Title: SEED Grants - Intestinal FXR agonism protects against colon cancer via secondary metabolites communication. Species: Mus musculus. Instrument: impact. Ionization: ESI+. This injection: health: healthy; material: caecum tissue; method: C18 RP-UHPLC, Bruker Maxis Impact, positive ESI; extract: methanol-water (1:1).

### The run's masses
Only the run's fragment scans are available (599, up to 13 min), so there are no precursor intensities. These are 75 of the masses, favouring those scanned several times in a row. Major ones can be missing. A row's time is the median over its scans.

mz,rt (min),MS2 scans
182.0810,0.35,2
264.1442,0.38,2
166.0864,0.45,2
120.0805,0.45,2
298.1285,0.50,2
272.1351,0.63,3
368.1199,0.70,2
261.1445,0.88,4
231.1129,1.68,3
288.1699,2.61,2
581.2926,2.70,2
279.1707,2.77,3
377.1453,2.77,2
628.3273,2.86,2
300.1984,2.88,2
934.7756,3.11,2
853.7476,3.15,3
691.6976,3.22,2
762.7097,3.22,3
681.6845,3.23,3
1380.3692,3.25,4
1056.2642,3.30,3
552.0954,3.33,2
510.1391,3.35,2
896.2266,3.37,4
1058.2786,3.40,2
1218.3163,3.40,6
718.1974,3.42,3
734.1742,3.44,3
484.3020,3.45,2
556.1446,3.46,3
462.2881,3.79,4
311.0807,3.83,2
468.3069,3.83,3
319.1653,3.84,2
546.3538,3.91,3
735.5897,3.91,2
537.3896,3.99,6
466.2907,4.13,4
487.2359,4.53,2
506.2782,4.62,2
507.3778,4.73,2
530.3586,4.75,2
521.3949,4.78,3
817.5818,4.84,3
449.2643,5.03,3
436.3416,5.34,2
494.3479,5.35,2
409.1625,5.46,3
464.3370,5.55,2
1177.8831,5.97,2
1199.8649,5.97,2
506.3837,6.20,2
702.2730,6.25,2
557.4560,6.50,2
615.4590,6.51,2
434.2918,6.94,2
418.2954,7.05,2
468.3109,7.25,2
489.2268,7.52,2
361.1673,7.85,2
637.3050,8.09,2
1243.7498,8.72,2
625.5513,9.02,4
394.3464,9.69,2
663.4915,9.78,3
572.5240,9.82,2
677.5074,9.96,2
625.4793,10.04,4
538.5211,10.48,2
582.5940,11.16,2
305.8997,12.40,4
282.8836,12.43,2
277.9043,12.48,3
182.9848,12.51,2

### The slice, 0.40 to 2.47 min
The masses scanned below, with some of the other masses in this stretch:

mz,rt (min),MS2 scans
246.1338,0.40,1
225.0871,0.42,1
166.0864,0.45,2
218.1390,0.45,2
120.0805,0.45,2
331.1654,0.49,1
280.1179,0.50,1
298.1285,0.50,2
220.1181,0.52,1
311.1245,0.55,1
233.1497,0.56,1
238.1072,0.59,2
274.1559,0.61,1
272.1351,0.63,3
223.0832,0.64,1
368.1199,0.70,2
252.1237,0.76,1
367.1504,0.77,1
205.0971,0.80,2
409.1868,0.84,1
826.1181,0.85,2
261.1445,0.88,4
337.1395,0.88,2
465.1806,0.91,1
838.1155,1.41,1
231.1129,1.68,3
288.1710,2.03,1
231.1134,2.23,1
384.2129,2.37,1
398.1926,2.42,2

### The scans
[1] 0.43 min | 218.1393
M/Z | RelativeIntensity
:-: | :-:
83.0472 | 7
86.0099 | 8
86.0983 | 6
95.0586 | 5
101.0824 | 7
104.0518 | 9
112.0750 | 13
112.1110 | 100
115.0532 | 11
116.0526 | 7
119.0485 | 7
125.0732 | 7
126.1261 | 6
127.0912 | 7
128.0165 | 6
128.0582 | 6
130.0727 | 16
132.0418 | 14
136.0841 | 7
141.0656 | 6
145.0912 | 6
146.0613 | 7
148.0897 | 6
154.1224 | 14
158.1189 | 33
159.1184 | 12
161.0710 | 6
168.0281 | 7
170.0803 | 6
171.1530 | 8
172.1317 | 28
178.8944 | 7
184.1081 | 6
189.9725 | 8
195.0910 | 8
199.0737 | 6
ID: Composition C10H20NO4+; not identified further. A better scan would help confirm this.
Peaks:
170.0803 = C8H12NO3+
154.1224 = C9H16NO+
119.0485 = C8H7O+
115.0532 = C9H7+
112.1110 = C7H14N+
112.0750 = C6H10NO+

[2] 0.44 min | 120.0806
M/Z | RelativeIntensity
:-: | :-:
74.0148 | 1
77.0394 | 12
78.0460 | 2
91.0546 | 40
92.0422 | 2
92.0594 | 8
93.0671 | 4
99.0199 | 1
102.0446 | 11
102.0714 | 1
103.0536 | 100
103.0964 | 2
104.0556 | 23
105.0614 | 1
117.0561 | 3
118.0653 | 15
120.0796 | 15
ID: Composition C8H10N+; not identified further. A better scan would help confirm this.
Peaks:
120.0796 = precursor
103.0536 = C8H7+
91.0546 = C7H7+
77.0394 = C6H5+

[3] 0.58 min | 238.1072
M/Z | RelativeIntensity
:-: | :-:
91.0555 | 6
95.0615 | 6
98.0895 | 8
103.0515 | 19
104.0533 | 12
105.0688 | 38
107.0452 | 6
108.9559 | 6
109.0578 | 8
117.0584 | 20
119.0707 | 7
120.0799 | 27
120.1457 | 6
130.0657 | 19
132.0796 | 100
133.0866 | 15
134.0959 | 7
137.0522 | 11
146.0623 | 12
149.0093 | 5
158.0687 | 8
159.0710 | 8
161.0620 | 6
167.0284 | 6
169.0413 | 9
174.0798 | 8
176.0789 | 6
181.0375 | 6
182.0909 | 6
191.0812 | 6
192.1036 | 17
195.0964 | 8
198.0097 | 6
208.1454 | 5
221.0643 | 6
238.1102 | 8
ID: C12H16NO4+; most likely C12H15NO4 as [M+H]+. No structure assigned.
Peaks:
134.0959 = C9H12N+
133.0866 = C6H13O3+
132.0796 = C9H10N+
130.0657 = C9H8N+
120.0799 = C8H10N+
119.0707 = C5H11O3+
105.0688 = C8H9+
Candidates for C12H15NO4 [M+H]+, with the chance of each:
Cc1cccc(C)c1N(CCO)C(=O)C(=O)O (in silico), p=11%
not listed, p=89%

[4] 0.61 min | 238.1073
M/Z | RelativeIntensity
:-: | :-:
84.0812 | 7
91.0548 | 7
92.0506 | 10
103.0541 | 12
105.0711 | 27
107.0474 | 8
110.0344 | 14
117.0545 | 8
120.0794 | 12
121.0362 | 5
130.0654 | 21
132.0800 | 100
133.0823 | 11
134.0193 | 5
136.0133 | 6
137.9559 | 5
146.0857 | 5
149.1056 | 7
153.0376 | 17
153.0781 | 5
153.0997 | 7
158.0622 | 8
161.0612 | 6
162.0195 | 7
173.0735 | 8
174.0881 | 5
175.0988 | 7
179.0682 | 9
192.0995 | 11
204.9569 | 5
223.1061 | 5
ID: C12H16NO4+; most likely C12H15NO4 as [M+H]+. No structure assigned.
Peaks:
132.0800 = C9H10N+
130.0654 = C9H8N+
117.0545 = C5H9O3+
103.0541 = C8H7+
91.0548 = C7H7+
84.0812 = C5H10N+

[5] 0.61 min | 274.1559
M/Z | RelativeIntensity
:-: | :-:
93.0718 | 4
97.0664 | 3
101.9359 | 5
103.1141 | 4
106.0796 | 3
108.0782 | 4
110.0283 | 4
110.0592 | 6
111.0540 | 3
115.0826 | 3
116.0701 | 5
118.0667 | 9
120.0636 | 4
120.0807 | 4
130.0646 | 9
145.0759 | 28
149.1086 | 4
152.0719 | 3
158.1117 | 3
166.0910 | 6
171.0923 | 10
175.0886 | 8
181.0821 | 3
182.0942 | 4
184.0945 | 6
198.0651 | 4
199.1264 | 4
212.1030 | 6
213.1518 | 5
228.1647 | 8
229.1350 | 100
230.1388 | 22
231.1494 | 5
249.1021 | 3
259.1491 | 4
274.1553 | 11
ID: Tentative composition C15H20N3O2+. A better scan would help confirm this.

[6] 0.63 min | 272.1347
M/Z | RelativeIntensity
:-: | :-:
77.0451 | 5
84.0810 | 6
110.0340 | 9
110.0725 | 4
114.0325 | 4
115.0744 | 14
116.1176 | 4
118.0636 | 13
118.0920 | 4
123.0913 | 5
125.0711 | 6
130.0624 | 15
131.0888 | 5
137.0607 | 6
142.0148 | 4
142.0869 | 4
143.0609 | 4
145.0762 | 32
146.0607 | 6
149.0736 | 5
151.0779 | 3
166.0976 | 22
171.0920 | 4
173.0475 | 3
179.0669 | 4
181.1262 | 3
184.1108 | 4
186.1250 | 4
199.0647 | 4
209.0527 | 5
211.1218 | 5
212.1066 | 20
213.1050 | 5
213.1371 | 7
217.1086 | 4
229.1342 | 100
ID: By mass alone: 125.0711 C6H9N2O+, 123.0913 C7H11N2+.

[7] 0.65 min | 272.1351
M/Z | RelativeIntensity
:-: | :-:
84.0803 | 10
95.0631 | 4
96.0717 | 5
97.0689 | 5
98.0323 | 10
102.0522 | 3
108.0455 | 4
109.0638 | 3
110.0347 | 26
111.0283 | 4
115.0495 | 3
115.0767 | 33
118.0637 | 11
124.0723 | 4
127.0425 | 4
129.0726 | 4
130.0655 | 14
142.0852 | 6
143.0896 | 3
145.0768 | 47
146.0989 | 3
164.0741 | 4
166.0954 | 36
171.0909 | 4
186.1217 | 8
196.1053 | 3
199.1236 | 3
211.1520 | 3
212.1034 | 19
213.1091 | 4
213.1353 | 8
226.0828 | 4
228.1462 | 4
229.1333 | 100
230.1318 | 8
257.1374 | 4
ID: By mass alone: 110.0347 C4H4N3O+, 84.0803 C5H10N+.

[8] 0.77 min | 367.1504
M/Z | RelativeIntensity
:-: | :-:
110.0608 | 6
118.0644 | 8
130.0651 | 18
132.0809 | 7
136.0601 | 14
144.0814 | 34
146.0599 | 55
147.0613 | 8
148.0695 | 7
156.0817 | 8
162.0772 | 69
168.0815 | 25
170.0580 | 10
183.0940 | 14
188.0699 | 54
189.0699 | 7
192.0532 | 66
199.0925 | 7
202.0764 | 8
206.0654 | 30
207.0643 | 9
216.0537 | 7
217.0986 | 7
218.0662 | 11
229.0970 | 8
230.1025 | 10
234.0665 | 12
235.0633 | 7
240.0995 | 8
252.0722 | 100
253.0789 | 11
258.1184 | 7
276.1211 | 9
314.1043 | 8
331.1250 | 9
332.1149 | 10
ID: Composition C17H23N2O7+; not identified further.
Peaks:
234.0665 = C16H10O2+•
230.1025 = C10H16NO5+
229.0970 = C13H13N2O2+
218.0662 = C8H12NO6+
207.0643 = C11H11O4+
206.0654 = C7H12NO6+
199.0925 = C5H15N2O6+
192.0532 = C9H8N2O3+•
189.0699 = C15H9+
188.0699 = C11H10NO2+
170.0580 = C8H10O4+•
168.0815 = C12H10N+
146.0599 = C9H8NO+
144.0814 = C10H10N+
136.0601 = C4H10NO4+
132.0809 = C9H10N+
130.0651 = C9H8N+
118.0644 = C8H8N+

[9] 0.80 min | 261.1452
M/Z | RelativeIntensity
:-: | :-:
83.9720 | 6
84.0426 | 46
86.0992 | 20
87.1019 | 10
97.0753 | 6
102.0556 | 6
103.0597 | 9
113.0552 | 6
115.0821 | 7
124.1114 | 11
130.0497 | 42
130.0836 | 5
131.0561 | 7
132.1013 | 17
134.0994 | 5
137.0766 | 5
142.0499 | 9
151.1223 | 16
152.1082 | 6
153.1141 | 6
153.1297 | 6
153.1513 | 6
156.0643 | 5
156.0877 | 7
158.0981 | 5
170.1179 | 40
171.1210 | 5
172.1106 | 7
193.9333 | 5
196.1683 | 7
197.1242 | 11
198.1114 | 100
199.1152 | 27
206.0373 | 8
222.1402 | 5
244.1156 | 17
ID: Tentatively gamma-Glutamylleucine, CC(C)CC(NC(=O)CCC(N)C(=O)O)C(=O)O or a related isomer (C11H20N2O5, [M+H]+).
Peaks:
198.1114 = C10H16NO3+
170.1179 = C9H16NO2+
156.0643 = C7H10NO3+
151.1223 = C9H15N2+
142.0499 = C6H8NO3+
132.1013 = C6H14NO2+
130.0497 = C5H8NO3+
124.1114 = C8H14N+
102.0556 = C4H8NO2+
97.0753 = C5H9N2+
Candidates for C11H20N2O5 [M+H]+, with the chance of each:
gamma-Glutamylleucine, CC(C)CC(NC(=O)CCC(N)C(=O)O)C(=O)O, p=41%
gamma-Glu-Ile, CCC(C)C(NC(=O)CCC(N)C(=O)O)C(=O)O, p=18%
2-[[(4S)-4-amino-4-carboxybutanoyl]amino]hexanoic acid, CCCCC(NC(=O)CCC(N)C(=O)O)C(=O)O, p=3%
not listed, p=38%

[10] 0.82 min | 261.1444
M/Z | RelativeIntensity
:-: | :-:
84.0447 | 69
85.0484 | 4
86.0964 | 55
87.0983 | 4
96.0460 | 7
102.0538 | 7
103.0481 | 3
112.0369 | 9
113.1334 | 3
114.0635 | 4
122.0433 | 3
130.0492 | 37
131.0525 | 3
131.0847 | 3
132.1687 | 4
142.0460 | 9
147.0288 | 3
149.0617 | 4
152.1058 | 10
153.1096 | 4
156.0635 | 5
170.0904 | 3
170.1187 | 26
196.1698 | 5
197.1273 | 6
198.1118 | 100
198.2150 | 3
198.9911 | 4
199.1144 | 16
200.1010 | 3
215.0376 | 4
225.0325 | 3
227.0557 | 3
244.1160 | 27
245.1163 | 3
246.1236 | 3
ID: C11H21N2O5+; most likely C11H20N2O5 as [M+H]+. No structure assigned. A better scan would help confirm this.
Peaks:
198.1118 = C10H16NO3+
197.1273 = C10H17N2O2+
152.1058 = C9H14NO+
130.0492 = C5H8NO3+
102.0538 = C4H8NO2+
86.0964 = C5H12N+
84.0447 = C4H6NO+
Candidates for C11H20N2O5 [M+H]+, with the chance of each:
gamma-Glutamylleucine, CC(C)CC(NC(=O)CCC(N)C(=O)O)C(=O)O, p=16%
gamma-Glu-Ile, CCC(C)C(NC(=O)CCC(N)C(=O)O)C(=O)O, p=16%
CC(C)CC(NC(CCC(N)=O)C(=O)O)C(=O)O, p=4%
not listed, p=64%

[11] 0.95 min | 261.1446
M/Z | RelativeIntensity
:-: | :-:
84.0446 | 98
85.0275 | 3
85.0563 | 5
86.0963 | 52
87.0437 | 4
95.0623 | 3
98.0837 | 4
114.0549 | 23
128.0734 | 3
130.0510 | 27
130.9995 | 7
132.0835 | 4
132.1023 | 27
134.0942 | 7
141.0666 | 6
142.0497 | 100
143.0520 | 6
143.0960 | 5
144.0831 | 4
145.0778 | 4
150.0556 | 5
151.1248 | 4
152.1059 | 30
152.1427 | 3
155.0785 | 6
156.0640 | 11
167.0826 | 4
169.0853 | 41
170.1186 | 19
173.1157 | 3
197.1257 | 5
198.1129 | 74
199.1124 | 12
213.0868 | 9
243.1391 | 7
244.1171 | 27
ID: Likely gamma-Glutamylleucine, CC(C)CC(NC(=O)CCC(N)C(=O)O)C(=O)O or a close isomer (C11H20N2O5, [M+H]+). Likely class: Carboxylic acids and derivatives.
Peaks:
244.1171 = C11H18NO5+
213.0868 = C9H13N2O4+
198.1129 = C10H16NO3+
169.0853 = C9H13O3+
152.1059 = C9H14NO+
150.0556 = C8H8NO2+
142.0497 = C6H8NO3+
132.1023 = C6H14NO2+
114.0549 = C5H8NO2+
86.0963 = C5H12N+
84.0446 = C4H6NO+
Candidates for C11H20N2O5 [M+H]+, with the chance of each:
gamma-Glutamylleucine, CC(C)CC(NC(=O)CCC(N)C(=O)O)C(=O)O, p=46%
gamma-Glu-Ile, CCC(C)C(NC(=O)CCC(N)C(=O)O)C(=O)O, p=5%
CC(C)CC(NC(CCC(N)=O)C(=O)O)C(=O)O, p=4%
Glu-Leu, CC(C)CC(NC(=O)C(N)CCC(=O)O)C(=O)O, p=3%
not listed, p=42%

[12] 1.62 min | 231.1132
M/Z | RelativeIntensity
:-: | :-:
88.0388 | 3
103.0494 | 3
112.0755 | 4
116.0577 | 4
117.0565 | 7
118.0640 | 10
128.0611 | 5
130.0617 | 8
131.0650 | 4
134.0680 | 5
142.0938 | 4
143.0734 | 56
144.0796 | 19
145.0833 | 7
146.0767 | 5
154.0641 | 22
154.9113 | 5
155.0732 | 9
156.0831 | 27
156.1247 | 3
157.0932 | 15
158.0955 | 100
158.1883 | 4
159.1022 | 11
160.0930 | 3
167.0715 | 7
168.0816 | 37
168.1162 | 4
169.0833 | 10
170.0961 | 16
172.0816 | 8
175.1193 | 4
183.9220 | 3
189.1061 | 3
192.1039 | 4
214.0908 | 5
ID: Likely Tetrahydroharman-3-carboxylic acid, CC1NC(C(=O)O)Cc2c1[nH]c1ccccc21 or a close isomer (C13H14N2O2, [M+H]+). Likely class: Harmala alkaloids.
Peaks:
170.0961 = C12H12N+
158.0955 = C11H12N+
154.0641 = C11H8N+
143.0734 = C10H9N+•
118.0640 = C8H8N+
Candidates for C13H14N2O2 [M+H]+, with the chance of each:
Tetrahydroharman-3-carboxylic acid, CC1NC(C(=O)O)Cc2c1[nH]c1ccccc21, p=49%
not listed, p=51%

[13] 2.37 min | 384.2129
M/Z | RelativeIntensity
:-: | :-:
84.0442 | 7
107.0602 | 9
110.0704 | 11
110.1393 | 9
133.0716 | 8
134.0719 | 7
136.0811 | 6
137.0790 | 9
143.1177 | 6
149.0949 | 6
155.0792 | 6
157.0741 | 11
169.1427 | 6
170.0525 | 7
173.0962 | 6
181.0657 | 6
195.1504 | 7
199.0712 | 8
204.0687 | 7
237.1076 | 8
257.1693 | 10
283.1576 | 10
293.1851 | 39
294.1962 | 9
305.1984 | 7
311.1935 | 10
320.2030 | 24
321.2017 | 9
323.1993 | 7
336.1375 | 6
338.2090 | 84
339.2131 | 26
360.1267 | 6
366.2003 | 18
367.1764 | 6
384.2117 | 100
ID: Composition C18H30N3O6+; not identified further. A better scan would help confirm this.

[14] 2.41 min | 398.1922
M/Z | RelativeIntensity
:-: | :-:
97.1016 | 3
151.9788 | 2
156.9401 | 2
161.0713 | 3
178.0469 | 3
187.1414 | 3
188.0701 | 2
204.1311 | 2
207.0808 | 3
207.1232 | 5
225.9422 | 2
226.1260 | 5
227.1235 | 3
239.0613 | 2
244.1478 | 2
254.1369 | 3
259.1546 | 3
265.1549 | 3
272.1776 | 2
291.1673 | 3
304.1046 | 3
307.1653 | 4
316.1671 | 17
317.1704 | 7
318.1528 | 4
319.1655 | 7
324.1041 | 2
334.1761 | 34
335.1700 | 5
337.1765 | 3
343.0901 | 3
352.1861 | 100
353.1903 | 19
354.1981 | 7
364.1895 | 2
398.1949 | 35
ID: Precursor loses CH2O2 to 352.1861, CH2O2 + H2O to 334.1761. Tentative formulas, best first: C18H28N3O7+ 0.38.

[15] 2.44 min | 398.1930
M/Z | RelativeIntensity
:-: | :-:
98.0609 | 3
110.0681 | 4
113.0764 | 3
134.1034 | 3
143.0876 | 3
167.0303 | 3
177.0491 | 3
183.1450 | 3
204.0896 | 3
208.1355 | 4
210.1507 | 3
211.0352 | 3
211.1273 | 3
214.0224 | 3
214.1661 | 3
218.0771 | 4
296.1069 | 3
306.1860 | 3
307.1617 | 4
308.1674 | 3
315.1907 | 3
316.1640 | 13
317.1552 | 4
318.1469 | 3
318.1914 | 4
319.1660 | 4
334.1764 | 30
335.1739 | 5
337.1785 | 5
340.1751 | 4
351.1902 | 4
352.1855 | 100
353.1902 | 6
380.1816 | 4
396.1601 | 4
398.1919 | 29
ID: Precursor loses CH2O2 + H2O to 334.1764. Tentative formulas, best first: C18H28N3O7+ 0.19.

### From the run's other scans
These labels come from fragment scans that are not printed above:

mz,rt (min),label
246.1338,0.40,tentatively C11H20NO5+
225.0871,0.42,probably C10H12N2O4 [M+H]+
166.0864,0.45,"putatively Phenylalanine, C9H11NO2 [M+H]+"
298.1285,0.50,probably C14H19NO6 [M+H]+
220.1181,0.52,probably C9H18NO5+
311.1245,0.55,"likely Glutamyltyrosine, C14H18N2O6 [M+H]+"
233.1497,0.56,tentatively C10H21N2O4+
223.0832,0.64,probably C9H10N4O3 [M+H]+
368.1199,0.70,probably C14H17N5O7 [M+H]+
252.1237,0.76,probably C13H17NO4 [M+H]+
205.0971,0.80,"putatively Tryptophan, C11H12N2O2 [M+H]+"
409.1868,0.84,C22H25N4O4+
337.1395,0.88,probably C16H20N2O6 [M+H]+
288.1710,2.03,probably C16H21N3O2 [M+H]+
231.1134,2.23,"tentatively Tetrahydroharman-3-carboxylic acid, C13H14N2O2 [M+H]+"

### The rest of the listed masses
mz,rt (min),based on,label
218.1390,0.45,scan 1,probably C10H20NO4+
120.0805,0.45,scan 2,probably C8H10N+
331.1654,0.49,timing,probably [2M+H]+ of the molecule that gives 166.0864 (putatively Phenylalanine)
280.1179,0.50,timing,probably [M+H-H2O]+ of the molecule that gives 298.1285 (C14H19NO6)
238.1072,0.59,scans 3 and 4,probably C12H15NO4 [M+H]+
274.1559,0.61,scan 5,tentatively C15H20N3O2+
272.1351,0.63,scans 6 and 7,unknown
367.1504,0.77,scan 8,C17H23N2O7+
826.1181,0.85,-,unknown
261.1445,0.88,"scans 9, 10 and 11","likely gamma-Glutamylleucine or an isomer, C11H20N2O5 [M+H]+"
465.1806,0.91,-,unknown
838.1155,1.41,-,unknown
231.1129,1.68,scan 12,"likely Tetrahydroharman-3-carboxylic acid or an isomer, C13H14N2O2 [M+H]+"
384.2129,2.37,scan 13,probably C18H30N3O6+
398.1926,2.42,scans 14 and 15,unknown

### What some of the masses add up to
- At 0.45 min, 2 masses probably come from one molecule, putatively Phenylalanine (C9H11NO2): 166.0864 [M+H]+ and 331.1654 [2M+H]+.
- At 0.50 min, 2 masses probably come from one molecule, C14H19NO6: 298.1285 [M+H]+ and 280.1179 [M+H-H2O]+.